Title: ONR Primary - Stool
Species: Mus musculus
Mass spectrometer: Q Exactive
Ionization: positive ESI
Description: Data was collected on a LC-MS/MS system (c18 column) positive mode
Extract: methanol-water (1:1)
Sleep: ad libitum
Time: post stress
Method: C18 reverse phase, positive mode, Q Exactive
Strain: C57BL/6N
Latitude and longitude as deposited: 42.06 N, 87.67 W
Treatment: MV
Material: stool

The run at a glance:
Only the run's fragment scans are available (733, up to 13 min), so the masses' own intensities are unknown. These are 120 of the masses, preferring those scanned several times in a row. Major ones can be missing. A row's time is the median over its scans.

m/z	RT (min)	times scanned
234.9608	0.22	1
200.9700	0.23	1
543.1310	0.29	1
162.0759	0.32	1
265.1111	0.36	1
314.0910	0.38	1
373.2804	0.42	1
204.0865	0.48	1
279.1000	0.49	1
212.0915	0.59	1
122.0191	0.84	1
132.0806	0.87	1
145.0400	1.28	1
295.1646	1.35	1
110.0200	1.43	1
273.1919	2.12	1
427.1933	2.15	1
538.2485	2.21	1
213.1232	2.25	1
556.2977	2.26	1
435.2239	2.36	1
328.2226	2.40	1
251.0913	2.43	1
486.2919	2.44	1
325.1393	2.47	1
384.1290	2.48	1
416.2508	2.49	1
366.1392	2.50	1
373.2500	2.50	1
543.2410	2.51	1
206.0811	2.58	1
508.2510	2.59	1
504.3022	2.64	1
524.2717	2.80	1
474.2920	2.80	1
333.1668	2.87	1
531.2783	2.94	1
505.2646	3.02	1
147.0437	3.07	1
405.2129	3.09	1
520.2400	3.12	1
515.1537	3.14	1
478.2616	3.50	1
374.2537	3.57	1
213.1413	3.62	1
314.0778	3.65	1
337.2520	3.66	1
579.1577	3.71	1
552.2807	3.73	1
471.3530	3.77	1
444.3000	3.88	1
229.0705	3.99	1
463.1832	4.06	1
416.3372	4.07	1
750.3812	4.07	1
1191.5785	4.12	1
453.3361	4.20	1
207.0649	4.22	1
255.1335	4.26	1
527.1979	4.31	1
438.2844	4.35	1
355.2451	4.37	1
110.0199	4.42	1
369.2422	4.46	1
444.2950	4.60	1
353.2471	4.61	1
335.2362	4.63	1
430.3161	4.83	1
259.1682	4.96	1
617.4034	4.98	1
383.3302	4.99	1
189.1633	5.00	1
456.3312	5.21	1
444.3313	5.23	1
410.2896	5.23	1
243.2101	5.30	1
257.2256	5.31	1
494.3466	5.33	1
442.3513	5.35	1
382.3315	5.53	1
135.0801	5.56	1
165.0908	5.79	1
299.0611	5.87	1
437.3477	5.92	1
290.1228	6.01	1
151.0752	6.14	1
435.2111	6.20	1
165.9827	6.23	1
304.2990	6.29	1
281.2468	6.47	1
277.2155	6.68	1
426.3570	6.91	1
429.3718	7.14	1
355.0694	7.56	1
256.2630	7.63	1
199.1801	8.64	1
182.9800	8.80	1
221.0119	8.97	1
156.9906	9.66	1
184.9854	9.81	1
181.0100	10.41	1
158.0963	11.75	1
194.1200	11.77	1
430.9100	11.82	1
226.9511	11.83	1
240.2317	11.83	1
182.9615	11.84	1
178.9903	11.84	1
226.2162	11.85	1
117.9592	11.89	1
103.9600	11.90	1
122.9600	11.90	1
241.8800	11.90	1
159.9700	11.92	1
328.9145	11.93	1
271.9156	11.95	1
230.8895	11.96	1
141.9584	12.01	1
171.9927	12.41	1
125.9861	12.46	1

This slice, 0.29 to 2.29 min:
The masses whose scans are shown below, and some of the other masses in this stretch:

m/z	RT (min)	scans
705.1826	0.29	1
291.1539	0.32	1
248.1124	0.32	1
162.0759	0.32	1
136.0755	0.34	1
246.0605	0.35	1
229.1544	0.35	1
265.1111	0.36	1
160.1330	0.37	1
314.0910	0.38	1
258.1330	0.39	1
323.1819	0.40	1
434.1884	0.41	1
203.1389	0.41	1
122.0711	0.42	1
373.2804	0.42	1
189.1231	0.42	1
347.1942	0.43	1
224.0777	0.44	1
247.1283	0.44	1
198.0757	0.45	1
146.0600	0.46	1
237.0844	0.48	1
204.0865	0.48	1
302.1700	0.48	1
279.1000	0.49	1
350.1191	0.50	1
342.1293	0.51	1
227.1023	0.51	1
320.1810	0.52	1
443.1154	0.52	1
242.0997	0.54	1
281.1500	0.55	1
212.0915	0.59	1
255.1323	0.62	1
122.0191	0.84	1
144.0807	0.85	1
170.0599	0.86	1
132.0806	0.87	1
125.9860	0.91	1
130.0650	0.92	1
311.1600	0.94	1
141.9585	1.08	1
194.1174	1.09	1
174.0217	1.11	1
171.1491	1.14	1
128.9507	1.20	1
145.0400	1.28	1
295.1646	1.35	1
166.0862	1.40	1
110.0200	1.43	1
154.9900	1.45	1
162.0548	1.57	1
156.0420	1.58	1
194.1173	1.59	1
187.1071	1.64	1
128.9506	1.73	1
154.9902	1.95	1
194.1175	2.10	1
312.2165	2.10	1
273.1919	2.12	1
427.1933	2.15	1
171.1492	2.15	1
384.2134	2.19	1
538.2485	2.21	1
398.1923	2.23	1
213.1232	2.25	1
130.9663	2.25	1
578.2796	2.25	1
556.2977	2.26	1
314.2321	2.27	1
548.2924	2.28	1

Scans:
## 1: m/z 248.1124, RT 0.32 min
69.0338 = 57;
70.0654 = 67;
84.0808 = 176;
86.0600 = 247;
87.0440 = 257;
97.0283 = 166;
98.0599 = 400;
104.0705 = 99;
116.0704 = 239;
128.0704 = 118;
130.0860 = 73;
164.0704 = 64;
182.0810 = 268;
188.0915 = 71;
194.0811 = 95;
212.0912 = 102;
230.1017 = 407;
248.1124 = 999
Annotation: The ion is C10H18NO6+. Class: Carboxylic acids and derivatives.
Annotated peaks: 69.0338 C4H5O+ (C6H13NO5 lost); 70.0654 C4H8N+ (C6H10O6 lost); 84.0808 C5H10N+ (C5H8O6 lost); 86.0600 C4H8NO+ (C6H10O5 lost); 87.0440 C4H7O2+ (C6H11NO4 lost); 97.0283 C5H5O2+ (C5H13NO4 lost); 98.0599 C5H8NO+ (C5H10O5 lost); 104.0705 C4H10NO2+ (C6H8O4 lost); 116.0704 C5H10NO2+ (C5H8O4 lost); 128.0704 C6H10NO2+ (C4H8O4 lost); 130.0860 C6H12NO2+ (C4H6O4 lost); 164.0704 C9H10NO2+; 182.0810 C9H12NO3+; 188.0915 C8H14NO4+ (C2H4O2 lost); 194.0811 C10H12NO3+ (3 H2O lost); 212.0912 C10H14NO4+ (2 H2O lost); 230.1017 C10H16NO5+ (H2O lost); 248.1124 precursor

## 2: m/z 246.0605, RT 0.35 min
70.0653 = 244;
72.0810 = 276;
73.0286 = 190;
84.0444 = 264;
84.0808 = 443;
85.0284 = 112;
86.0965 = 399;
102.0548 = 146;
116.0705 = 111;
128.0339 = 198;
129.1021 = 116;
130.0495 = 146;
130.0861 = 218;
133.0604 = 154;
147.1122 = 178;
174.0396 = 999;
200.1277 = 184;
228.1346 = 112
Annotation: Best ion formula, uncertain: C9H12NO7+.
Annotated peaks: 70.0653 C4H8N+ (C5H4O7 lost); 73.0286 C3H5O2+ (C6H7NO5 lost); 84.0444 C4H6NO+ (C5H6O6 lost); 84.0808 C5H10N+ (C4H2O7 lost); 85.0284 C4H5O2+ (C5H7NO5 lost); 102.0548 C4H8NO2+ (C5H4O5 lost); 116.0705 C5H10NO2+ (C4H2O5 lost); 128.0339 C5H6NO3+ (C4H6O4 lost); 130.0495 C5H8NO3+ (C4H4O4 lost); 130.0861 C6H12NO2+ (C3O5 lost); 174.0396 C6H8NO5+ (C3H4O2 lost)

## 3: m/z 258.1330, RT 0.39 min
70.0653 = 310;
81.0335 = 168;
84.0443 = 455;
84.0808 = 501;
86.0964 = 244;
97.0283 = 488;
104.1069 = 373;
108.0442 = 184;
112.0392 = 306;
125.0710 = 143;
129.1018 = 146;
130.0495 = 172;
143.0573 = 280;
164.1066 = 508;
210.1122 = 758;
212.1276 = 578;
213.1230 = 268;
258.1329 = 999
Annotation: The ion is C12H20NO5+.
Annotated peaks: 70.0653 C4H8N+ (C8H12O5 lost); 81.0335 C5H5O+ (C7H15NO4 lost); 84.0443 C4H6NO+ (C8H14O4 lost); 84.0808 C5H10N+ (C7H10O5 lost); 86.0964 C5H12N+ (C7H8O5 lost); 97.0283 C5H5O2+ (C7H15NO3 lost); 104.1069 C5H14NO+ (C7H6O4 lost); 108.0442 C6H6NO+ (C6H14O4 lost); 112.0392 C5H6NO2+ (C7H14O3 lost); 130.0495 C5H8NO3+ (C7H12O2 lost); 164.1066 C10H14NO+ (C2H6O4 lost); 210.1122 C11H16NO3+ (CH4O2 lost); 212.1276 C11H18NO3+ (CH2O2 lost); 258.1329 precursor

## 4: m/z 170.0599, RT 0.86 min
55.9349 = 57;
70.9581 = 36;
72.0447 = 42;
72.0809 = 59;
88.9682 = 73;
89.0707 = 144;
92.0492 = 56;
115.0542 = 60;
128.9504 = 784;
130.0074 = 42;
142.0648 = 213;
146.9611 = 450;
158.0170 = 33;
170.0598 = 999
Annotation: The ion is C11H8NO+.

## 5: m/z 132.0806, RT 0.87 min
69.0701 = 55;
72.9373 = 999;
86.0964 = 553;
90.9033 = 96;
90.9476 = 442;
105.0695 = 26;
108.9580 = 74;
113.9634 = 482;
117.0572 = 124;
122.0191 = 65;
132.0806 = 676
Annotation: Best ion formula, uncertain: C9H10N+. Some main peaks are unassigned, so the spectrum may be mixed.

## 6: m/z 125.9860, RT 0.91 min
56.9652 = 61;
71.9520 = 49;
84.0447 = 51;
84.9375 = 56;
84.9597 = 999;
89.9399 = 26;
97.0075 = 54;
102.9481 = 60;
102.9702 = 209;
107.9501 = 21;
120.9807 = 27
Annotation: Likely calcium adduct ion: CaC3H4NO2+.

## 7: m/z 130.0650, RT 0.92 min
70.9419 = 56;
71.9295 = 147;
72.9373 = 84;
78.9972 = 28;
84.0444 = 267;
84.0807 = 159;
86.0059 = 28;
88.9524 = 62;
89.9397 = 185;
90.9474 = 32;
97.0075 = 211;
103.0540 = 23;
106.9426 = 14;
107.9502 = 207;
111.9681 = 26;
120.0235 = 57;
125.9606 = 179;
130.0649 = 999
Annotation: Best ion formula, uncertain: C9H8N+. May be an in-source fragment. Some main peaks are unassigned, so the spectrum may be mixed.

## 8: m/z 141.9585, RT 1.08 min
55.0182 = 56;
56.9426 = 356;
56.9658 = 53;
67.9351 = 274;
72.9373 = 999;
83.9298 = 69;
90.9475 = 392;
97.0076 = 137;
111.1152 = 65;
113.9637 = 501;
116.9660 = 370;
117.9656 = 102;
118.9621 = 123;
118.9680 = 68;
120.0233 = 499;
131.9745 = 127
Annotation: Reads as inorganic or metal-containing ion.

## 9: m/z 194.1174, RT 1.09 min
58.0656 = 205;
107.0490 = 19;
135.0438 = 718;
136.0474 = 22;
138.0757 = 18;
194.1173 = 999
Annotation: Likely formula C11H16NO2 ([M]+, ion C11H16NO2+).
Annotated peaks: 58.0656 C3H8N+ (C8H8O2 lost); 135.0438 C8H7O2+ (C3H9N lost); 194.1173 precursor
Ranked candidates for C11H16NO2 [M]+: 0.50 (4-carboxyphenyl)methyl-trimethylazanium, C[N+](C)(C)Cc1ccc(C(=O)O)cc1; 0.06 (3-carboxyphenyl)methyl-trimethylazanium, C[N+](C)(C)Cc1cccc(C(=O)O)c1; 0.44 something else

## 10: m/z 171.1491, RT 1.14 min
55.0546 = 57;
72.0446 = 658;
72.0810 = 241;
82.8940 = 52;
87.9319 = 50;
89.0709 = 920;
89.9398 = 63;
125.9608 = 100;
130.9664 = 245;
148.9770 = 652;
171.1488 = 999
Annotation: Tentatively 3-Cyclohexyl-1,1-dimethylurea, CN(C)C(=O)NC1CCCCC1 (C9H18N2O, [M+H]+).
Annotated peaks: 55.0546 C4H7+ (C5H12N2O lost); 72.0446 C3H6NO+ (C6H13N lost); 72.0810 C4H10N+ (C5H9NO lost); 89.0709 C3H9N2O+ (C6H10 lost); 171.1488 precursor
Ranked candidates for C9H18N2O [M+H]+: 0.58 3-Cyclohexyl-1,1-dimethylurea, CN(C)C(=O)NC1CCCCC1; 0.42 something else

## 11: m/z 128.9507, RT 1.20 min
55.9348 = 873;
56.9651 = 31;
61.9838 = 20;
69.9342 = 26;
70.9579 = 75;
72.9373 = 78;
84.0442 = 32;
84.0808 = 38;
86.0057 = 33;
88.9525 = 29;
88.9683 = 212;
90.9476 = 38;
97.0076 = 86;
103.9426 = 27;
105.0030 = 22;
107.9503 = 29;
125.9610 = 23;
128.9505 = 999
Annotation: Reads as inorganic or metal-containing ion.

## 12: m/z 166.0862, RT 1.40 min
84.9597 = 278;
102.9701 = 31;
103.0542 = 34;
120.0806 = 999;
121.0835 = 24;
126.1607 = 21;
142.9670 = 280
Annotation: Likely Phenylalanine, NC(Cc1ccccc1)C(=O)O (C9H11NO2, [M+H]+). This scan alone may not settle the call.
Annotated peaks: 120.0806 C8H10N+ phenylalanine immonium
Ranked candidates for C9H11NO2 [M+H]+: 0.81 Phenylalanine, NC(Cc1ccccc1)C(=O)O; 0.19 something else

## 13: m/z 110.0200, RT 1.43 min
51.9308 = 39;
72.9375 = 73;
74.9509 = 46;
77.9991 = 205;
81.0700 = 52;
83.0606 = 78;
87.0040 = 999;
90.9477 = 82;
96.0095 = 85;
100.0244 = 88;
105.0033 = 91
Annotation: Reads as inorganic or metal-containing ion.

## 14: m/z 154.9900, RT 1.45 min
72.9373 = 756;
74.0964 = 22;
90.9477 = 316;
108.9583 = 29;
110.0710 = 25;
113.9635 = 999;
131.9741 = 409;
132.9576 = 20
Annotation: Reads as inorganic or metal-containing ion.

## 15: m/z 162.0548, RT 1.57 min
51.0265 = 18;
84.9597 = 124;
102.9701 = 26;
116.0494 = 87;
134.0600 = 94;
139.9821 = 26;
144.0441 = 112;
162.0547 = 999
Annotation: Best ion formula, uncertain: C9H8NO2+.
Annotated peaks: 116.0494 C8H6N+ (CH2O2 lost); 134.0600 C8H8NO+ (CO lost); 144.0441 C9H6NO+ (H2O lost); 162.0547 precursor
Ranked candidates for C9H7NO2 [M+H]+: 0.06 quinoline-2,6-diol, Oc1ccc2nc(O)ccc2c1; 0.04 Quinoline-4,8-diol, Oc1ccnc2c(O)cccc12; 0.04 2,8-Quinolinediol, O=c1ccc2cccc(O)c2[nH]1; 0.04 2,4-Quinolinediol, Oc1cc(O)c2ccccc2n1; 0.82 something else

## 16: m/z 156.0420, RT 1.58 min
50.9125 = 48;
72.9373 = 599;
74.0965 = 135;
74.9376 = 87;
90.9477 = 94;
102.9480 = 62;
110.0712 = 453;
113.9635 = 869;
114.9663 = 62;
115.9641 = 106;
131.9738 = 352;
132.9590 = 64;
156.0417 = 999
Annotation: Best ion formula, uncertain: C8H7NNaO+. This ion alone may not settle the call. Some main peaks are unassigned, so the spectrum may be mixed.

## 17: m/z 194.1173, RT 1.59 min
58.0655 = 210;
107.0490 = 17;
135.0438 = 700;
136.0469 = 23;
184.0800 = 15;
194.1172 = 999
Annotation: Likely formula C11H16NO2 ([M]+, ion C11H16NO2+).
Annotated peaks: 58.0655 C3H8N+ (C8H8O2 lost); 135.0438 C8H7O2+ (C3H9N lost); 194.1172 precursor
Ranked candidates for C11H16NO2 [M]+: 0.50 (4-carboxyphenyl)methyl-trimethylazanium, C[N+](C)(C)Cc1ccc(C(=O)O)cc1; 0.06 (3-carboxyphenyl)methyl-trimethylazanium, C[N+](C)(C)Cc1cccc(C(=O)O)c1; 0.44 something else

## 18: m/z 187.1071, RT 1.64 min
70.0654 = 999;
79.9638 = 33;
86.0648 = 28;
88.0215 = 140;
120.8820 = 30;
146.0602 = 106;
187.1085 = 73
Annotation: Tentatively H-pro-ala-oh, CC(NC(=O)C1CCCN1)C(=O)O or a related isomer (C8H14N2O3, [M+H]+). This scan alone may not settle the call.
Annotated peaks: 70.0654 C4H8N+ (C4H7NO3 lost); 187.1085 precursor

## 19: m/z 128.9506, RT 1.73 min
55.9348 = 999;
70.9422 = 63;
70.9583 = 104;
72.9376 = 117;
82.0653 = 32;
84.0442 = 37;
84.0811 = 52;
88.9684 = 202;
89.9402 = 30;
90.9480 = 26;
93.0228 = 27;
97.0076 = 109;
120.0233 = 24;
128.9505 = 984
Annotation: Reads as inorganic or metal-containing ion.

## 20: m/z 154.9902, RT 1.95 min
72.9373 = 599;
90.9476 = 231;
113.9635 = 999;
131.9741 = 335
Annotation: Reads as inorganic or metal-containing ion.

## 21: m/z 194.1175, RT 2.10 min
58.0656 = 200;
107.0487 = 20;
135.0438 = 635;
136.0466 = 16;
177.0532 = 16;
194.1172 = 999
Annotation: Likely formula C11H16NO2 ([M]+, ion C11H16NO2+).
Annotated peaks: 58.0656 C3H8N+ (C8H8O2 lost); 135.0438 C8H7O2+ (C3H9N lost); 194.1172 precursor
Ranked candidates for C11H16NO2 [M]+: 0.50 (4-carboxyphenyl)methyl-trimethylazanium, C[N+](C)(C)Cc1ccc(C(=O)O)cc1; 0.06 (3-carboxyphenyl)methyl-trimethylazanium, C[N+](C)(C)Cc1cccc(C(=O)O)c1; 0.44 something else

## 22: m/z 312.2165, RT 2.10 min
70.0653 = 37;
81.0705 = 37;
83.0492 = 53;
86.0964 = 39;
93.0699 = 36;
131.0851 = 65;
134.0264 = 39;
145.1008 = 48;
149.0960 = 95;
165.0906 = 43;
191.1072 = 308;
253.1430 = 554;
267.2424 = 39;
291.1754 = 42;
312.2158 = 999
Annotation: Likely formula C17H30NO4 ([M]+, ion C17H30NO4+).
Annotated peaks: 70.0653 C4H8N+; 81.0705 C6H9+; 83.0492 C5H7O+; 86.0964 C5H12N+; 93.0699 C7H9+; 131.0851 C10H11+; 145.1008 C11H13+; 149.0960 C10H13O+ (C7H17NO3 lost); 165.0906 C10H13O2+ (C7H17NO2 lost); 253.1430 C14H21O4+ (C3H9N lost); 312.2158 precursor

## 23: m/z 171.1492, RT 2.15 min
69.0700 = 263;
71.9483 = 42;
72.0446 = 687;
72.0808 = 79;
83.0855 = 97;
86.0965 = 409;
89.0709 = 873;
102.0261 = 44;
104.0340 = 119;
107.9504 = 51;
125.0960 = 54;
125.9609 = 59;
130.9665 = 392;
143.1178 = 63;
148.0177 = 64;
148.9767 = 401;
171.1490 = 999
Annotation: Tentatively 3-Cyclohexyl-1,1-dimethylurea, CN(C)C(=O)NC1CCCCC1 (C9H18N2O, [M+H]+).
Annotated peaks: 69.0700 C5H9+ (C4H10N2O lost); 72.0446 C3H6NO+ (C6H13N lost); 72.0808 C4H10N+ (C5H9NO lost); 83.0855 C6H11+ (C3H8N2O lost); 86.0965 C5H12N+ (C4H7NO lost); 89.0709 C3H9N2O+ (C6H10 lost); 125.0960 C8H13O+ (CH6N2 lost); 143.1178 C7H15N2O+ (C2H4 lost); 171.1490 precursor
Ranked candidates for C9H18N2O [M+H]+: 0.56 3-Cyclohexyl-1,1-dimethylurea, CN(C)C(=O)NC1CCCCC1; 0.44 something else

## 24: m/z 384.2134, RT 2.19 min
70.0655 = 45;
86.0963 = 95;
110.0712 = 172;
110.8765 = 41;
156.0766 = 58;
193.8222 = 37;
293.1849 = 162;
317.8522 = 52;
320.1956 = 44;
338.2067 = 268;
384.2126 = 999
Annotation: Likely formula C18H29N3O6 ([M+H]+, ion C18H30N3O6+).
Annotated peaks: 70.0655 C4H8N+; 86.0963 C5H12N+; 110.0712 C5H8N3+; 156.0766 C6H10N3O2+; 293.1849 C16H25N2O3+ (C2H5NO3 lost); 320.1956 C17H26N3O3+ (CH2O2 + H2O lost); 338.2067 C17H28N3O4+ (CH2O2 lost); 384.2126 precursor
Ranked candidates for C18H29N3O6 [M+H]+: 0.12 O=C(O)CCCCCCCCCC(O)C(=O)NC(Cc1cnc[nH]1)C(=O)O (in silico); 0.03 O=C(CCCCCCCC(=O)OCCCO)NC(Cc1c[nH]cn1)C(=O)O (in silico); 0.85 something else

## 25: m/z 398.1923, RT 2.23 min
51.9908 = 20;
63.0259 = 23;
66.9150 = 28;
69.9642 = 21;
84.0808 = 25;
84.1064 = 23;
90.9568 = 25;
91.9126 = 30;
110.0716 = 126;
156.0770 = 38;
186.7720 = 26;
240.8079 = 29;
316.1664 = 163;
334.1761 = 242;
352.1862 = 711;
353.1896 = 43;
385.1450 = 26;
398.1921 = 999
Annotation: Best ion formula, uncertain: C16H33NO8P+. This scan alone may not settle the call.

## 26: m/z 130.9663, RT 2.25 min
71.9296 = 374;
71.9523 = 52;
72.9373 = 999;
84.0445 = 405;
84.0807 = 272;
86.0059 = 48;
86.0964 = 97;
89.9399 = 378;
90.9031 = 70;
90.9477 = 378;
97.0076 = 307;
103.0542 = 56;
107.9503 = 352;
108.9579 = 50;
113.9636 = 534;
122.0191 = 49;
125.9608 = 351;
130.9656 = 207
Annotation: Likely iron adduct ion: FeC2H5NO2+.

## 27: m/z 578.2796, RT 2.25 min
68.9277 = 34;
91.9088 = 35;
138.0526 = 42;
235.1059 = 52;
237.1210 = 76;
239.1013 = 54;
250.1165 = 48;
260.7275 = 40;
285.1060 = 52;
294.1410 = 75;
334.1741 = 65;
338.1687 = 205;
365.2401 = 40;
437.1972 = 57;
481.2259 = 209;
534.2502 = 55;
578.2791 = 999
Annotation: Likely formula C25H41N5O9 ([M+Na]+, ion C25H41N5NaO9+).
Annotated peaks: 138.0526 C5H9NNaO2+; 237.1210 C10H18N2NaO3+; 239.1013 C9H13N5O3+•; 250.1165 C10H17N3NaO3+; 285.1060 C10H18N2NaO6+; 294.1410 C9H20N5O6+; 334.1741 C15H25N3NaO4+; 338.1687 C14H25N3NaO5+; 481.2259 C20H34N4NaO8+ (C5H7NO lost); 578.2791 precursor

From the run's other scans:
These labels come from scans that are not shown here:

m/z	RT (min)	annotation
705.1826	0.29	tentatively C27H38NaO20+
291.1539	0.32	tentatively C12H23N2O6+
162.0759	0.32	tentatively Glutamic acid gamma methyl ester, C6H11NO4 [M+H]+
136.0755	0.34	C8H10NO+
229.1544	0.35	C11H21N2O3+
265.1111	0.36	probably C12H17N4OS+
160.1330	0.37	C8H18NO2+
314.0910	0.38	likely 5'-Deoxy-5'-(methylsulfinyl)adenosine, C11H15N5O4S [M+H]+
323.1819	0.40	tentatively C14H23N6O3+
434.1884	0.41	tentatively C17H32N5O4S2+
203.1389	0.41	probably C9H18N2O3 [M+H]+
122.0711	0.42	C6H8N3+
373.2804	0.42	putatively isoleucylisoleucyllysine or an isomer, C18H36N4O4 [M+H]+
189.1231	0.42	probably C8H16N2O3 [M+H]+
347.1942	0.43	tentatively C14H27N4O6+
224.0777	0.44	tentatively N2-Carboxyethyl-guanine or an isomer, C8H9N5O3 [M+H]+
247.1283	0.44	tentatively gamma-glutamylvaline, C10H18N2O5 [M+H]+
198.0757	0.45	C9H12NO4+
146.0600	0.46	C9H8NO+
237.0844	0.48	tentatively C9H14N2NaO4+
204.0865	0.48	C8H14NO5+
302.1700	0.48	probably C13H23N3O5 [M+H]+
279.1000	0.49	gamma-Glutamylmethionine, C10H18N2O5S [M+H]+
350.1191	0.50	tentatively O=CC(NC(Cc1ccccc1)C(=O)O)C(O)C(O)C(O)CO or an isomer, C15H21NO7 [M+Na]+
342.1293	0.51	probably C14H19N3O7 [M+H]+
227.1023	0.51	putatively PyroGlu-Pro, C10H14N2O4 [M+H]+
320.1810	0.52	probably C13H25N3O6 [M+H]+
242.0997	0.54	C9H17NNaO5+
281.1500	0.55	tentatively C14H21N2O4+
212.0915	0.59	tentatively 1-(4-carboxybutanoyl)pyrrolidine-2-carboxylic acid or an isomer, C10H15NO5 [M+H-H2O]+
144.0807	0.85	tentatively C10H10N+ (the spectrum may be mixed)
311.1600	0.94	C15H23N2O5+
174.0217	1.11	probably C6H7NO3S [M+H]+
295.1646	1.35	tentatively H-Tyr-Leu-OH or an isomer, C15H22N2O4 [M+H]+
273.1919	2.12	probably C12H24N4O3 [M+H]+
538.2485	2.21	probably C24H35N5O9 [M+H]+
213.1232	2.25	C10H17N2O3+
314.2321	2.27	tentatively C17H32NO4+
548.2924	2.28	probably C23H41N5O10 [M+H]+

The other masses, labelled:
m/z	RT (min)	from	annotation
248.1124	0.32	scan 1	C10H18NO6+
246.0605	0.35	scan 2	tentatively C9H12NO7+
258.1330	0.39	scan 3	C12H20NO5+
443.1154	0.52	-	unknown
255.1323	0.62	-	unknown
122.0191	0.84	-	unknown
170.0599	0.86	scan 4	probably C11H8NO+
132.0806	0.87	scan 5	tentatively C9H10N+ (the spectrum may be mixed)
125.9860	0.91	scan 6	probably a calcium adduct ion
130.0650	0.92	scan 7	tentatively C9H8N+ (the spectrum may be mixed)
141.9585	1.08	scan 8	probably an inorganic or metal-containing ion
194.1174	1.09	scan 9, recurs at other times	probably C11H16NO2 [M]+ (perhaps background, or a peak's tail)
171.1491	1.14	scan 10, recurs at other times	tentatively 3-Cyclohexyl-1,1-dimethylurea, C9H18N2O [M+H]+ (perhaps background, or a peak's tail)
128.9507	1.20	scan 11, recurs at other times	probably an inorganic or metal-containing ion (perhaps background, or a peak's tail)
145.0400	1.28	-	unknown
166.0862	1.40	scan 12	likely Phenylalanine, C9H11NO2 [M+H]+
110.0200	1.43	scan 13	probably an inorganic or metal-containing ion
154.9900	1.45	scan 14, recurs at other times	probably an inorganic or metal-containing ion (perhaps background, or a peak's tail)
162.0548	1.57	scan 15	tentatively C9H8NO2+
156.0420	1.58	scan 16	tentatively C8H7NNaO+ (the spectrum may be mixed)
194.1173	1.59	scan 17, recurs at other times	probably C11H16NO2 [M]+ (perhaps background, or a peak's tail)
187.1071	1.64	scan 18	tentatively H-pro-ala-oh or an isomer, C8H14N2O3 [M+H]+
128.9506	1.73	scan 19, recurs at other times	probably an inorganic or metal-containing ion (perhaps background, or a peak's tail)
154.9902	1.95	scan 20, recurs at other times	probably an inorganic or metal-containing ion (perhaps background, or a peak's tail)
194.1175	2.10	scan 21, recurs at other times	probably C11H16NO2 [M]+ (perhaps background, or a peak's tail)
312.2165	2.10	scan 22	probably C17H30NO4 [M]+
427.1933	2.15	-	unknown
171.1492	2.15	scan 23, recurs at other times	tentatively 3-Cyclohexyl-1,1-dimethylurea, C9H18N2O [M+H]+ (perhaps background, or a peak's tail)
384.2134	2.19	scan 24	probably C18H29N3O6 [M+H]+
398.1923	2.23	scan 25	tentatively C16H33NO8P+
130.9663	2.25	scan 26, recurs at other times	probably an iron adduct ion (perhaps background, or a peak's tail)
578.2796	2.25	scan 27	probably C25H41N5O9 [M+Na]+
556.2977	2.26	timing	probably [M+H]+ of the molecule that gives 578.2796 (C25H41N5O9)

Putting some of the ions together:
- At 2.25 min, 2 masses probably come from one molecule, C25H41N5O9: 578.2796 [M+Na]+ and 556.2977 [M+H]+.